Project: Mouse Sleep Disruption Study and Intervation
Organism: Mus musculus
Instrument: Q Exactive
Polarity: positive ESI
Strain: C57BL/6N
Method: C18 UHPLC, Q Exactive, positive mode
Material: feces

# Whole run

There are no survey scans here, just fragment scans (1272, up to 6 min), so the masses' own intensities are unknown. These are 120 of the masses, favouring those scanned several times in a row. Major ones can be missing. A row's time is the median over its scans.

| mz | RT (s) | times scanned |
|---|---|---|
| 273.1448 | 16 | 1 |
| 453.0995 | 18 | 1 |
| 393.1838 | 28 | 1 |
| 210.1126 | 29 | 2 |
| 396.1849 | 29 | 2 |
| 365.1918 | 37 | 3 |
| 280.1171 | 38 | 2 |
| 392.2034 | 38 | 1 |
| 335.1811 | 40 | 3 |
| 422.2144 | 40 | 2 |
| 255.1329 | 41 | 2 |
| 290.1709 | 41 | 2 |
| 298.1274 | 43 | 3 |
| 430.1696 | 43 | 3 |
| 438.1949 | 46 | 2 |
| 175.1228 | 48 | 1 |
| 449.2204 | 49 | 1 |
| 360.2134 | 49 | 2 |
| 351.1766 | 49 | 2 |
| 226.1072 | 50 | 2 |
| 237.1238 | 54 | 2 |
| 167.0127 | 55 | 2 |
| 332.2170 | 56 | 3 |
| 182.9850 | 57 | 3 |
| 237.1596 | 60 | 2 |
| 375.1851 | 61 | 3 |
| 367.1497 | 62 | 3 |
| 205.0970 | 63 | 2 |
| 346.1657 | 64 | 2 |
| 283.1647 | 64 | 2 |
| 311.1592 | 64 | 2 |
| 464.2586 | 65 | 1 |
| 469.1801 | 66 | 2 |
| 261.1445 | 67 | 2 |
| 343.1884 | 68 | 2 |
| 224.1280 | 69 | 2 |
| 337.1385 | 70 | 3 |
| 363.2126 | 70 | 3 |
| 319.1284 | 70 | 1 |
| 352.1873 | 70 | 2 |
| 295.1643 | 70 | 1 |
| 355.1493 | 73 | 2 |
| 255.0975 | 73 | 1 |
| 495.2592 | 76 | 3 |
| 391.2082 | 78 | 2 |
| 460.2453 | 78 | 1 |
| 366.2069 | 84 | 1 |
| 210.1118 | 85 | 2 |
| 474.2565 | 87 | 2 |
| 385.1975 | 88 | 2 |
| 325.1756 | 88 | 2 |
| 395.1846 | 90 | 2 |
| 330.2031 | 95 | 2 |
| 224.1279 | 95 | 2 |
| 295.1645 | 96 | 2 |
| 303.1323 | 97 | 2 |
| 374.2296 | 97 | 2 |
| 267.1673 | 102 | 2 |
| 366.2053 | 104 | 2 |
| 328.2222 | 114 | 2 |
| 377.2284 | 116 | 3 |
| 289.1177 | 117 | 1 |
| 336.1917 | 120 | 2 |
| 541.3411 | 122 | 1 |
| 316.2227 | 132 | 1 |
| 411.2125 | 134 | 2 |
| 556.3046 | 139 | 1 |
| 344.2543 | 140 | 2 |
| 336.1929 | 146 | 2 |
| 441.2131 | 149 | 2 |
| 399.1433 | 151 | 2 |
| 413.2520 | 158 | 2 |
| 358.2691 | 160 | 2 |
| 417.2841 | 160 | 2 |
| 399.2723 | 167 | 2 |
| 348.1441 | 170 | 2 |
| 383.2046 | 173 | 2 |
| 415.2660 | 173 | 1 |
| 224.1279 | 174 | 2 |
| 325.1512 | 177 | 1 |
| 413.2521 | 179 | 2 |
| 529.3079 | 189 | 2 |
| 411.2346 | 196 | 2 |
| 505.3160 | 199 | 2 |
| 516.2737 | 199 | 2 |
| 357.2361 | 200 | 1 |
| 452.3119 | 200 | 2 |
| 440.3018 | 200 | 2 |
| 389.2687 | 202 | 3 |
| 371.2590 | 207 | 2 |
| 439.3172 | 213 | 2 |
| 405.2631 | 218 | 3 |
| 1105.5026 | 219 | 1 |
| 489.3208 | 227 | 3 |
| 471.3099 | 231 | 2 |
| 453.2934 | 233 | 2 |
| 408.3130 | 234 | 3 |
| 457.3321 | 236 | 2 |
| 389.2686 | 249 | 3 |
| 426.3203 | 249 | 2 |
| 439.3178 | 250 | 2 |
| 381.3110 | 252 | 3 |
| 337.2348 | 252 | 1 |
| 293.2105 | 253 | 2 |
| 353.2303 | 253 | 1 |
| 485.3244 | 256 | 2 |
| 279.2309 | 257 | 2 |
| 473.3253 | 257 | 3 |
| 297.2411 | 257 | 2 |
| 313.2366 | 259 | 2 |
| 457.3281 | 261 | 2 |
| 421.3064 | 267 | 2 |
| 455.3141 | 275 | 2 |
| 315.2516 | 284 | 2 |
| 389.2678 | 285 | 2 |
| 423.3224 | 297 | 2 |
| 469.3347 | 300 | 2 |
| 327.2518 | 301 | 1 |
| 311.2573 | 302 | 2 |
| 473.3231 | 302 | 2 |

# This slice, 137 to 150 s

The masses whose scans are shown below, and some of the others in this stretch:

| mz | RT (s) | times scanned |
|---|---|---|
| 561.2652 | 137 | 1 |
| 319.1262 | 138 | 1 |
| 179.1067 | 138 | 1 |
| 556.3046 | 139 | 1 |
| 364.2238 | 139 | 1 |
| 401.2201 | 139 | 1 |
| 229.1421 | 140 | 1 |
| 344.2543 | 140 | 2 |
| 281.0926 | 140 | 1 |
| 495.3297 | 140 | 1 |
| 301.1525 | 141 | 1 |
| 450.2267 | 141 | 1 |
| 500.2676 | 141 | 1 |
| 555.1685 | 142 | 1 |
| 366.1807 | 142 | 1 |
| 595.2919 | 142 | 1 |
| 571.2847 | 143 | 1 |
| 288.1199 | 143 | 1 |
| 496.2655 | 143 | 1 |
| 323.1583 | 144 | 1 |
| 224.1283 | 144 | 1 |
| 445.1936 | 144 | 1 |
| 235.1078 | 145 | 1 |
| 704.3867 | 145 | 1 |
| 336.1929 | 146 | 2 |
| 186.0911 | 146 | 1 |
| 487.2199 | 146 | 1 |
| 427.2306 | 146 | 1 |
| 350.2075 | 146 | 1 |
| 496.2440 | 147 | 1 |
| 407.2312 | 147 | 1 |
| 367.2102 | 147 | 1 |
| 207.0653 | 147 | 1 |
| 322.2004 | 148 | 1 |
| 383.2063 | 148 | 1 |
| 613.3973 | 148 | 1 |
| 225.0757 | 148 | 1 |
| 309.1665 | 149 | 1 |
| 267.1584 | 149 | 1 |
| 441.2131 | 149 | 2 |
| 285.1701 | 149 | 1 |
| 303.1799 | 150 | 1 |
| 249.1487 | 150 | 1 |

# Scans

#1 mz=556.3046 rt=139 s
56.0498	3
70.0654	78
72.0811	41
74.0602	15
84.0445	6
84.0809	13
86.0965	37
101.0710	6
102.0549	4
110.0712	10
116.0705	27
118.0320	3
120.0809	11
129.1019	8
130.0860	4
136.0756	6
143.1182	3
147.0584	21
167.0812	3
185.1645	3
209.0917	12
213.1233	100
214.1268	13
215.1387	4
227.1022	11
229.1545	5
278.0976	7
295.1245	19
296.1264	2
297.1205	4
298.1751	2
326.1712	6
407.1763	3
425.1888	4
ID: C24H42N7O8+; most likely C24H41N7O8 as [M+H]+. No structure assigned. A better scan would help confirm this. (p = 0.88).
Fragment ions:
70.0654: C4H8N+
72.0811: C4H10N+
74.0602: C3H8NO+
84.0445: C4H6NO+
84.0809: C5H10N+
86.0965: C5H12N+
101.0710: C4H9N2O+
110.0712: C5H8N3+
116.0705: C5H10NO2+
129.1019: C6H13N2O+
136.0756: C8H10NO+
209.0917: C10H13N2O3+
213.1233: C10H17N2O3+
229.1545: C11H21N2O3+
326.1712: C15H24N3O5+

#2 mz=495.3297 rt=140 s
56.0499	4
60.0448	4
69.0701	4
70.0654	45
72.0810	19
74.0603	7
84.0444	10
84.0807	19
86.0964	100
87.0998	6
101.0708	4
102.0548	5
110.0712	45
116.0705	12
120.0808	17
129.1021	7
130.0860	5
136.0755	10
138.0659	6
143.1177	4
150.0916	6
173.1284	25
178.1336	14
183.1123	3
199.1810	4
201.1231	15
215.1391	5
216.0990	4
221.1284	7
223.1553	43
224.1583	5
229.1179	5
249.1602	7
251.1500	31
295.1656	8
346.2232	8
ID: C24H43N6O5+; most likely C24H42N6O5 as [M+H]+. No structure assigned. (p = 0.83).
Fragment ions:
60.0448: C2H6NO+
69.0701: C5H9+
70.0654: C4H8N+
72.0810: C4H10N+
74.0603: C3H8NO+
84.0444: C4H6NO+
84.0807: C5H10N+
86.0964: C5H12N+
102.0548: C4H8NO2+
110.0712: C5H8N3+
116.0705: C5H10NO2+
129.1021: C6H13N2O+
130.0860: C6H12NO2+
136.0755: C8H10NO+
138.0659: C6H8N3O+
143.1177: C7H15N2O+
150.0916: C9H12NO+
173.1284: C8H17N2O2+
178.1336: C10H16N3+
201.1231: C9H17N2O3+
215.1391: C10H19N2O3+
221.1284: C12H17N2O2+
249.1602: C14H21N2O2+
251.1500: C12H19N4O2+
295.1656: C15H23N2O4+
346.2232: C18H28N5O2+

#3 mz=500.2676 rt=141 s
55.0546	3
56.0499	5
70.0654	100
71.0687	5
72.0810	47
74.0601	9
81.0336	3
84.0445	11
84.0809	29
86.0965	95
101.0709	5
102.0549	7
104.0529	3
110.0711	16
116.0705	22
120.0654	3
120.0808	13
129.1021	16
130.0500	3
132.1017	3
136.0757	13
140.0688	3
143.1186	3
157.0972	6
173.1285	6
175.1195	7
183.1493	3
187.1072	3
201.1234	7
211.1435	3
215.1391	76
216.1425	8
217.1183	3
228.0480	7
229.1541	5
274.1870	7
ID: C22H38N5O8+; most likely C22H37N5O8 as [M+H]+. No structure assigned. (p = 0.93).
Fragment ions:
56.0499: C3H6N+
70.0654: C4H8N+
72.0810: C4H10N+
74.0601: C3H8NO+
84.0445: C4H6NO+
84.0809: C5H10N+
86.0965: C5H12N+
101.0709: C4H9N2O+
102.0549: C4H8NO2+
110.0711: C5H8N3+
116.0705: C5H10NO2+
129.1021: C6H13N2O+
136.0757: C8H10NO+
157.0972: C7H13N2O2+
173.1285: C8H17N2O2+
175.1195: C6H15N4O2+
201.1234: C9H17N2O3+
215.1391: C10H19N2O3+
229.1541: C11H21N2O3+
274.1870: C11H24N5O3+

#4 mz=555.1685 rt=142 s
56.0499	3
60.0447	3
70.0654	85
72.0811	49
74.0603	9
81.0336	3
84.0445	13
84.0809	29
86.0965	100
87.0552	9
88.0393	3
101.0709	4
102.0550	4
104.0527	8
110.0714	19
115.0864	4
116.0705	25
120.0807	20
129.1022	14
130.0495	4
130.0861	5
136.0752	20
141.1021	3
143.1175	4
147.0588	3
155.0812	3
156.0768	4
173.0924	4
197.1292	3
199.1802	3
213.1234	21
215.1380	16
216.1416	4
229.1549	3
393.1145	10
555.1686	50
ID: Precursor loses C6H10O5 to 393.1145. Fragments with one fitting formula: 116.0705 C5H10NO2+, 87.0552 C3H7N2O+, 86.0965 C5H12N+, 84.0809 C5H10N+, 84.0445 C4H6NO+, 74.0603 C3H8NO+, 72.0811 C4H10N+, 70.0654 C4H8N+. Commonly read as 86.0965 (leucine or isoleucine immonium), 84.0809 (lysine or pipecolate immonium), 70.0654 (proline immonium), though other structures fit. No confident formula. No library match.

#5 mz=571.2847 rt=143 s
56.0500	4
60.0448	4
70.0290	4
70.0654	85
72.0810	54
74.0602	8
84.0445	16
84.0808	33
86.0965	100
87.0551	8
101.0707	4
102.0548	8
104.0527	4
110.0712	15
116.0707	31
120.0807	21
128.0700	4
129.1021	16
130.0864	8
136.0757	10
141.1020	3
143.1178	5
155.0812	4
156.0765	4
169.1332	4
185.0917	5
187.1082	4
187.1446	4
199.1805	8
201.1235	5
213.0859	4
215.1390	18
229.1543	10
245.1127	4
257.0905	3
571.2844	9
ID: Fragments with one fitting formula: 116.0707 C5H10NO2+, 102.0548 C4H8NO2+, 87.0551 C3H7N2O+, 86.0965 C5H12N+, 84.0808 C5H10N+, 84.0445 C4H6NO+, 74.0602 C3H8NO+, 72.0810 C4H10N+, 70.0654 C4H8N+. Commonly read as 86.0965 (leucine or isoleucine immonium), 84.0808 (lysine or pipecolate immonium), 84.0445 (glutamate or glutamine fragment), though other structures fit. Candidate ion formulas, none certain: C27H43N2O11+, score 0.09. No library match.

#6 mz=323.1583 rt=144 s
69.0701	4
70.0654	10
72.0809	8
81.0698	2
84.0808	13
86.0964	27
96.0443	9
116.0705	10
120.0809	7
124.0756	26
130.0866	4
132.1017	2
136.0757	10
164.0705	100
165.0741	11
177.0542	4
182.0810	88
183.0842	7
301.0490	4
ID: Tentative composition C16H23N2O5+. (p = 0.51).
Fragment ions:
70.0654: C4H8N+
72.0809: C4H10N+
84.0808: C5H10N+
86.0964: C5H12N+
96.0443: C5H6NO+
116.0705: C5H10NO2+
124.0756: C7H10NO+
136.0757: C8H10NO+
164.0705: C9H10NO2+
177.0542: C10H9O3+
182.0810: C9H12NO3+

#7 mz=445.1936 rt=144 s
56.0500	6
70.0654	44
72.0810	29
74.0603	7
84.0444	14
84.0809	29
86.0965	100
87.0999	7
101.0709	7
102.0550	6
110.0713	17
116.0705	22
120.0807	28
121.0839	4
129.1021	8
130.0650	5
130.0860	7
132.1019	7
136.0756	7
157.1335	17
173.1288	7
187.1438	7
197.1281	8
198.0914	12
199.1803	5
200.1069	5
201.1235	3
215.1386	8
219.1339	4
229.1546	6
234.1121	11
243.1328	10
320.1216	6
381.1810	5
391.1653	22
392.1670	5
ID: Fragments with one fitting formula: 130.0650 C9H8N+, 116.0705 C5H10NO2+, 102.0550 C4H8NO2+, 101.0709 C4H9N2O+, 86.0965 C5H12N+, 84.0809 C5H10N+, 84.0444 C4H6NO+, 74.0603 C3H8NO+, 72.0810 C4H10N+, 70.0654 C4H8N+, 56.0500 C3H6N+. Commonly read as 86.0965 (leucine or isoleucine immonium), 84.0809 (lysine or pipecolate immonium), 70.0654 (proline immonium), though other structures fit. No confident formula. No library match.

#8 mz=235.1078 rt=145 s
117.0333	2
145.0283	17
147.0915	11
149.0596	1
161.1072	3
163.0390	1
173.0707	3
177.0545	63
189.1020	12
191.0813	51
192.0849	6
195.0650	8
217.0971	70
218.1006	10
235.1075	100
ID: Tentatively 4-(2-hydroxyethyl)-6,7-dimethyl-1H-quinoxaline-2,3-dione, Cc1cc2[nH]c(=O)c(=O)n(CCO)c2cc1C (C12H14N2O3, [M+H]+). (p = 0.60).
Possible structures for C12H14N2O3 [M+H]+ (probability):
4-(2-hydroxyethyl)-6,7-dimethyl-1H-quinoxaline-2,3-dione, Cc1cc2[nH]c(=O)c(=O)n(CCO)c2cc1C (60%)
6-methyl-4-morpholin-4-yl-1H-furo[3,4-c]pyridin-3-one, Cc1cc2c(c(N3CCOCC3)n1)C(=O)OC2 (6%)
something else (34%)
Fragment ions:
145.0283: C9H5O2+
147.0915: C9H11N2+
161.1072: C10H13N2+
173.0707: C10H9N2O+
177.0545: C10H9O3+
189.1020: C11H13N2O+
191.0813: C10H11N2O2+
217.0971: C12H13N2O2+
235.1075: C12H15N2O3+ (precursor)

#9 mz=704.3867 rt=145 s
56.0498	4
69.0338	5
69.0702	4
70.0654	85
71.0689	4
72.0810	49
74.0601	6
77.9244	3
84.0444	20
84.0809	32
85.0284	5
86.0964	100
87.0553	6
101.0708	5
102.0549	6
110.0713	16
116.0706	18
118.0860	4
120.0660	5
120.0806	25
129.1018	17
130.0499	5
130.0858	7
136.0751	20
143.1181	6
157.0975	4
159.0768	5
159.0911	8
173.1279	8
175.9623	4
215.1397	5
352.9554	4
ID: Fragments with one fitting formula: 159.0911 C10H11N2+, 130.0499 C5H8NO3+, 116.0706 C5H10NO2+, 102.0549 C4H8NO2+, 87.0553 C3H7N2O+, 86.0964 C5H12N+, 84.0809 C5H10N+, 84.0444 C4H6NO+, 74.0601 C3H8NO+, 72.0810 C4H10N+, 70.0654 C4H8N+. Commonly read as 86.0964 (leucine or isoleucine immonium), 84.0809 (lysine or pipecolate immonium), 84.0444 (glutamate or glutamine fragment), though other structures fit. No confident formula. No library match.

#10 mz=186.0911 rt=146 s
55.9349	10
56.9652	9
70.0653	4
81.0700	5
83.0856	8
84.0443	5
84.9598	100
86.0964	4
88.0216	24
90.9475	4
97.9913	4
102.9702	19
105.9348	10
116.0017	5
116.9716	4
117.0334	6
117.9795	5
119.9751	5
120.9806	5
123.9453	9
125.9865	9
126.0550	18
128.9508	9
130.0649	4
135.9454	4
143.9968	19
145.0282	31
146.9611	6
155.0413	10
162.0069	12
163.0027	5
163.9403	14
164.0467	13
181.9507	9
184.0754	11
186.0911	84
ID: Reads as calcium adduct ion (CaC6H16N3O+). (p = 0.56)

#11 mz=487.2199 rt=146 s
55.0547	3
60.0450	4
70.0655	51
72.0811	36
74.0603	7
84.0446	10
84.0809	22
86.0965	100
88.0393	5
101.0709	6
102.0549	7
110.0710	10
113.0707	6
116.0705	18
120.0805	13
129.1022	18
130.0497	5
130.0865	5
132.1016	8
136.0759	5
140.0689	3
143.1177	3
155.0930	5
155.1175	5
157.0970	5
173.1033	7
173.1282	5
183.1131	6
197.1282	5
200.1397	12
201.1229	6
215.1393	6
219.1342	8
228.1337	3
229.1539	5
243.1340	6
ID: Fragments with one fitting formula: 130.0497 C5H8NO3+, 116.0705 C5H10NO2+, 113.0707 C5H9N2O+, 102.0549 C4H8NO2+, 101.0709 C4H9N2O+, 88.0393 C3H6NO2+, 86.0965 C5H12N+, 84.0809 C5H10N+, 84.0446 C4H6NO+, 74.0603 C3H8NO+, 72.0811 C4H10N+, 70.0655 C4H8N+. Commonly read as 86.0965 (leucine or isoleucine immonium), 84.0809 (lysine or pipecolate immonium), 70.0655 (proline immonium), though other structures fit. No confident formula. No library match.

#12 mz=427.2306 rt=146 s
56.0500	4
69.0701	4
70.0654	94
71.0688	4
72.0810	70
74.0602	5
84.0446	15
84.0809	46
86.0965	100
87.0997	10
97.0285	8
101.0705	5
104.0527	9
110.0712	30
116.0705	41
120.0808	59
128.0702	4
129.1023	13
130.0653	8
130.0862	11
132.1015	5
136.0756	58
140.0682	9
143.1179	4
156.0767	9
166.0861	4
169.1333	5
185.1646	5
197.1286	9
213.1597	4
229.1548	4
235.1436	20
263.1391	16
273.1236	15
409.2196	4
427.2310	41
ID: Fragments with one fitting formula: 130.0653 C9H8N+, 116.0705 C5H10NO2+, 86.0965 C5H12N+, 84.0809 C5H10N+, 84.0446 C4H6NO+, 72.0810 C4H10N+, 70.0654 C4H8N+. Commonly read as 86.0965 (leucine or isoleucine immonium), 84.0809 (lysine or pipecolate immonium), 84.0446 (glutamate or glutamine fragment), though other structures fit. No confident formula. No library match.

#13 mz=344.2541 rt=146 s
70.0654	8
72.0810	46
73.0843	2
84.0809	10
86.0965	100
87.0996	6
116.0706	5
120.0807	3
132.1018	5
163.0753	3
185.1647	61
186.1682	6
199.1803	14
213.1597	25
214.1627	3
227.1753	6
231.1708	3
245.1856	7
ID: C17H34N3O4+; most likely C17H33N3O4 as [M+H]+. No structure assigned. (p = 0.99). Class: Polypeptides.
Possible structures for C17H33N3O4 [M+H]+ (probability):
Val-Ile-Ile, CCC(C)C(NC(=O)C(NC(=O)C(N)C(C)C)C(C)CC)C(=O)O (6%)
Val-Ile-Leu, CCC(C)C(NC(=O)C(N)C(C)C)C(=O)NC(CC(C)C)C(=O)O (4%)
Val-Leu-Ile, CCC(C)C(NC(=O)C(CC(C)C)NC(=O)C(N)C(C)C)C(=O)O (3%)
something else (87%)
Fragment ions:
70.0654: C4H8N+
72.0810: C4H10N+
84.0809: C5H10N+
86.0965: C5H12N+
116.0706: C5H10NO2+
132.1018: C6H14NO2+
185.1647: C10H21N2O+
199.1803: C11H23N2O+
213.1597: C11H21N2O2+
227.1753: C12H23N2O2+
245.1856: C12H25N2O3+

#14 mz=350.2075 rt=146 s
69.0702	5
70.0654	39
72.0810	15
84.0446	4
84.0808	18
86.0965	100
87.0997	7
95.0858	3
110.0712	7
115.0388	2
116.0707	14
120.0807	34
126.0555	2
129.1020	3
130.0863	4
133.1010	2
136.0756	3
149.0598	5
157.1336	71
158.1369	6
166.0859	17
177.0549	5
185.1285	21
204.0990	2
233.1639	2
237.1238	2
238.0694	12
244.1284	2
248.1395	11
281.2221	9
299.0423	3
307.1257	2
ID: C18H28N3O4+; most likely C18H27N3O4 as [M+H]+. No structure assigned. (p = 0.96).
Possible structures for C18H27N3O4 [M+H]+ (probability):
Ala-Ile-Phe, CCC(C)C(NC(=O)C(C)N)C(=O)NC(Cc1ccccc1)C(=O)O (8%)
Leu-Ala-Phe, CC(C)CC(N)C(=O)NC(C)C(=O)NC(Cc1ccccc1)C(=O)O (5%)
something else (87%)
Fragment ions:
69.0702: C5H9+
70.0654: C4H8N+
72.0810: C4H10N+
84.0446: C4H6NO+
84.0808: C5H10N+
86.0965: C5H12N+
110.0712: C5H8N3+
116.0707: C5H10NO2+
130.0863: C6H12NO2+
149.0598: C9H9O2+
157.1336: C8H17N2O+
166.0859: C9H12NO2+
177.0549: C10H9O3+
185.1285: C9H17N2O2+
248.1395: C13H18N3O2+

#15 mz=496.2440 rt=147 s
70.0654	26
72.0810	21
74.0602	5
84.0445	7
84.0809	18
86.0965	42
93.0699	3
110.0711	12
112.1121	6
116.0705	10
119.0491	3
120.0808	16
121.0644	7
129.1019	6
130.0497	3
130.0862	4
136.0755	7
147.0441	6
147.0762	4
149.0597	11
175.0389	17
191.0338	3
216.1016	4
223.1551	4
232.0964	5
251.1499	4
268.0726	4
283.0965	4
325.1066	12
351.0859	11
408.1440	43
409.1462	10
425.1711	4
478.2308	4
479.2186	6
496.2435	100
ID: Tentative composition C27H34N3O6+. (p = 0.57).
Possible structures for C27H33N3O6 [M+H]+ (probability):
COc1c2ccc(c1OC)Oc1cc(ccc1O)C=CC(=O)NCCCNCCCCNC(=O)C=C2 (9%)
COc1cc2cc(OC)c1C=CC(=O)NCCCCNCCCNC(=O)C=Cc1ccc(O)c(c1)O2 (5%)
COc1cc2ccc1Oc1cc(cc(OC)c1O)C=CC(=O)NCCCCNCCCNC(=O)C=C2 (in silico) (4%)
something else (82%)
Fragment ions:
70.0654: C4H8N+
72.0810: C4H10N+
74.0602: C3H8NO+
84.0445: C4H6NO+
84.0809: C5H10N+
86.0965: C5H12N+
93.0699: C7H9+
110.0711: C5H8N3+
112.1121: C7H14N+
116.0705: C5H10NO2+
119.0491: C8H7O+
121.0644: C8H9O+
129.1019: C6H13N2O+
130.0497: C5H8NO3+
130.0862: C6H12NO2+
136.0755: C8H10NO+
147.0441: C9H7O2+
147.0762: C5H11N2O3+
149.0597: C9H9O2+
175.0389: C10H7O3+
191.0338: C10H7O4+
216.1016: C13H14NO2+
223.1551: C10H23O5+
232.0964: C13H14NO3+
251.1499: C11H23O6+
268.0726: C14H10N3O3+
283.0965: C17H15O4+
325.1066: C19H17O5+
351.0859: C20H15O6+
408.1440: C23H22NO6+
425.1711: C23H25N2O6+
478.2308: C27H32N3O5+
479.2186: C27H31N2O6+
496.2435: C27H34N3O6+ (precursor)

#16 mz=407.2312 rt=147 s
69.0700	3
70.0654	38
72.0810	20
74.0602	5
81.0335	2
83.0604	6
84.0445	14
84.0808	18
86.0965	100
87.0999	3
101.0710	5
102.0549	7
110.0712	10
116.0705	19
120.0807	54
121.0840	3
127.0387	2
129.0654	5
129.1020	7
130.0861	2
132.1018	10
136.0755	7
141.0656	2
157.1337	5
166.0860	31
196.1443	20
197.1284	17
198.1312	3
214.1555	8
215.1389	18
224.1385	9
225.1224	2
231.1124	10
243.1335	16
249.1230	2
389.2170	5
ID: Tentatively Gln-Leu-Phe, CC(C)CC(NC(=O)C(N)CCC(N)=O)C(=O)NC(Cc1ccccc1)C(=O)O or a related isomer (C20H30N4O5, [M+H]+). (p = 0.52). Class: Polypeptides.
Fragment ions:
70.0654: C4H8N+
72.0810: C4H10N+
74.0602: C3H8NO+
83.0604: C4H7N2+
84.0445: C4H6NO+
84.0808: C5H10N+
86.0965: C5H12N+
101.0710: C4H9N2O+
102.0549: C4H8NO2+
110.0712: C5H8N3+
116.0705: C5H10NO2+
129.0654: C5H9N2O2+
129.1020: C6H13N2O+
132.1018: C6H14NO2+
136.0755: C8H10NO+
157.1337: C8H17N2O+
166.0860: C9H12NO2+
196.1443: C10H18N3O+
197.1284: C10H17N2O2+
214.1555: C10H20N3O2+
215.1389: C10H19N2O3+
224.1385: C11H18N3O2+
231.1124: C13H15N2O2+
243.1335: C11H19N2O4+
389.2170: C20H29N4O4+

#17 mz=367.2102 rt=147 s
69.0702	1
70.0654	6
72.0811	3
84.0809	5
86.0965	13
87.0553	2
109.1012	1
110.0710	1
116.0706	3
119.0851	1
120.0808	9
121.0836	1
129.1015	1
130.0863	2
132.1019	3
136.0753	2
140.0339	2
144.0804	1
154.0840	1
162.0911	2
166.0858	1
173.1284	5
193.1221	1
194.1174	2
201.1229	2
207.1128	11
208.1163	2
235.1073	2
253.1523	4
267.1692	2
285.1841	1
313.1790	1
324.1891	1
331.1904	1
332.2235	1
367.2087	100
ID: Fragments with one fitting formula: 144.0804 C10H10N+, 140.0339 C6H6NO3+, 119.0851 C9H11+, 116.0706 C5H10NO2+, 109.1012 C8H13+, 87.0553 C3H7N2O+, 86.0965 C5H12N+, 84.0809 C5H10N+, 72.0811 C4H10N+, 70.0654 C4H8N+, 69.0702 C5H9+. Commonly read as 86.0965 (leucine or isoleucine immonium), 84.0809 (lysine or pipecolate immonium), 70.0654 (proline immonium), though other structures fit. No confident formula. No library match.

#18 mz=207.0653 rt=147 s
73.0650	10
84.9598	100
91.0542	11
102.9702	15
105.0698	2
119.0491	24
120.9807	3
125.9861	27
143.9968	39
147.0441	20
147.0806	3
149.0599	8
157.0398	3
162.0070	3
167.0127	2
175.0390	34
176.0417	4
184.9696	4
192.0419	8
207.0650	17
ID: Reads as calcium adduct ion (CaC5H15N2O4+). (p = 0.87)

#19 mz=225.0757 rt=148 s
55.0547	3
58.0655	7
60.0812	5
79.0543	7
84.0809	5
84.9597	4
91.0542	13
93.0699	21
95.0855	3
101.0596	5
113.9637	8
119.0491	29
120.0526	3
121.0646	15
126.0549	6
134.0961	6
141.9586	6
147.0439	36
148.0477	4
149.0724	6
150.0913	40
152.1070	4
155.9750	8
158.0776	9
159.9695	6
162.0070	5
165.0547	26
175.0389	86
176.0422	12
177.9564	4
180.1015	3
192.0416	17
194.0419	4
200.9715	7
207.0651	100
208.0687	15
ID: Likely Sinapic acid, COc1cc(C=CC(=O)O)cc(OC)c1O or a close isomer (C11H12O5, [M+H]+). (p = 0.83).
Possible structures for C11H12O5 [M+H]+ (probability):
Sinapic acid, COc1cc(C=CC(=O)O)cc(OC)c1O (45%)
something else (55%)
Fragment ions:
79.0543: C6H7+
91.0542: C7H7+
93.0699: C7H9+
101.0596: C5H9O2+
119.0491: C8H7O+
121.0646: C8H9O+
147.0439: C9H7O2+
165.0547: C9H9O3+
175.0389: C10H7O3+
192.0416: C10H8O4+•
207.0651: C11H11O4+

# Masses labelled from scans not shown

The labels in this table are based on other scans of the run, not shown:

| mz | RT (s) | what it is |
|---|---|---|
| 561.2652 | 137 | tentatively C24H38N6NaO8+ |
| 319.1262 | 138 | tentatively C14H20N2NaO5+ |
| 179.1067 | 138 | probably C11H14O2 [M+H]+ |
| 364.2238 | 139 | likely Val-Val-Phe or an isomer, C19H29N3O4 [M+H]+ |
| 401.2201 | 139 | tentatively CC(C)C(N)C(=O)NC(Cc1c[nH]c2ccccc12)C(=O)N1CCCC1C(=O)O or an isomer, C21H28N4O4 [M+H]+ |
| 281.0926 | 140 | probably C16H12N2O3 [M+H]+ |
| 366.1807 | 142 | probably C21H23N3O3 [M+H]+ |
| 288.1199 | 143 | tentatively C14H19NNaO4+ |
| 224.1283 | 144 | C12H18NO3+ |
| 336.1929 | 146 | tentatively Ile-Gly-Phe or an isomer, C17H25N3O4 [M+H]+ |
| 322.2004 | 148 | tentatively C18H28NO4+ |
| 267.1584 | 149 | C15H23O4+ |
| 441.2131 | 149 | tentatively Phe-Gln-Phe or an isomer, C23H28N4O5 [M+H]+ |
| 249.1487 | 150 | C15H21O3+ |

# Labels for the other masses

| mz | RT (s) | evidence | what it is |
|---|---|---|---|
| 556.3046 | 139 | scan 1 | probably C24H41N7O8 [M+H]+ |
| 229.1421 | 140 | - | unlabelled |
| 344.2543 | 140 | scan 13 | probably C17H33N3O4 [M+H]+ |
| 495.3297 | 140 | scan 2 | probably C24H42N6O5 [M+H]+ |
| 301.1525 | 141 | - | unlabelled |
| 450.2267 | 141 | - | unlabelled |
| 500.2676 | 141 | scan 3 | probably C22H37N5O8 [M+H]+ |
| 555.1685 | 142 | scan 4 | unlabelled |
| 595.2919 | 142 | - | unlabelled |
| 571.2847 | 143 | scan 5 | unlabelled |
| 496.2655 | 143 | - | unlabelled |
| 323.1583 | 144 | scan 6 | tentatively C16H23N2O5+ |
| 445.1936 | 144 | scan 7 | unlabelled |
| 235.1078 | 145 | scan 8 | tentatively 4-(2-hydroxyethyl)-6,7-dimethyl-1H-quinoxaline-2,3-dione, C12H14N2O3 [M+H]+ |
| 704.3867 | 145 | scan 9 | unlabelled |
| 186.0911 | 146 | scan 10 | probably a calcium adduct ion |
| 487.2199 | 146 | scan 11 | unlabelled |
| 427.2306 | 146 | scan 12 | unlabelled |
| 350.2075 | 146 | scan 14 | probably C18H27N3O4 [M+H]+ |
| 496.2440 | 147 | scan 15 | tentatively C27H34N3O6+ |
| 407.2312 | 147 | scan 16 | tentatively Gln-Leu-Phe or an isomer, C20H30N4O5 [M+H]+ |
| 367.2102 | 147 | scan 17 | unlabelled |
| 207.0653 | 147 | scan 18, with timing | probably [M+H-H2O]+ of the molecule that gives 225.0757 (likely Sinapic acid or an isomer) |
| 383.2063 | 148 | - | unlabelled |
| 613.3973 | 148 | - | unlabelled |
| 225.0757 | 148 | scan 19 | likely Sinapic acid or an isomer, C11H12O5 [M+H]+ |
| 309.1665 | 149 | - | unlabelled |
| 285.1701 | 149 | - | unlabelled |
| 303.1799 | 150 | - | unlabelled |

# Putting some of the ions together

- At 148 s, 2 masses probably come from one molecule, likely Sinapic acid or an isomer (C11H12O5): 225.0757 [M+H]+ and 207.0653 [M+H-H2O]+.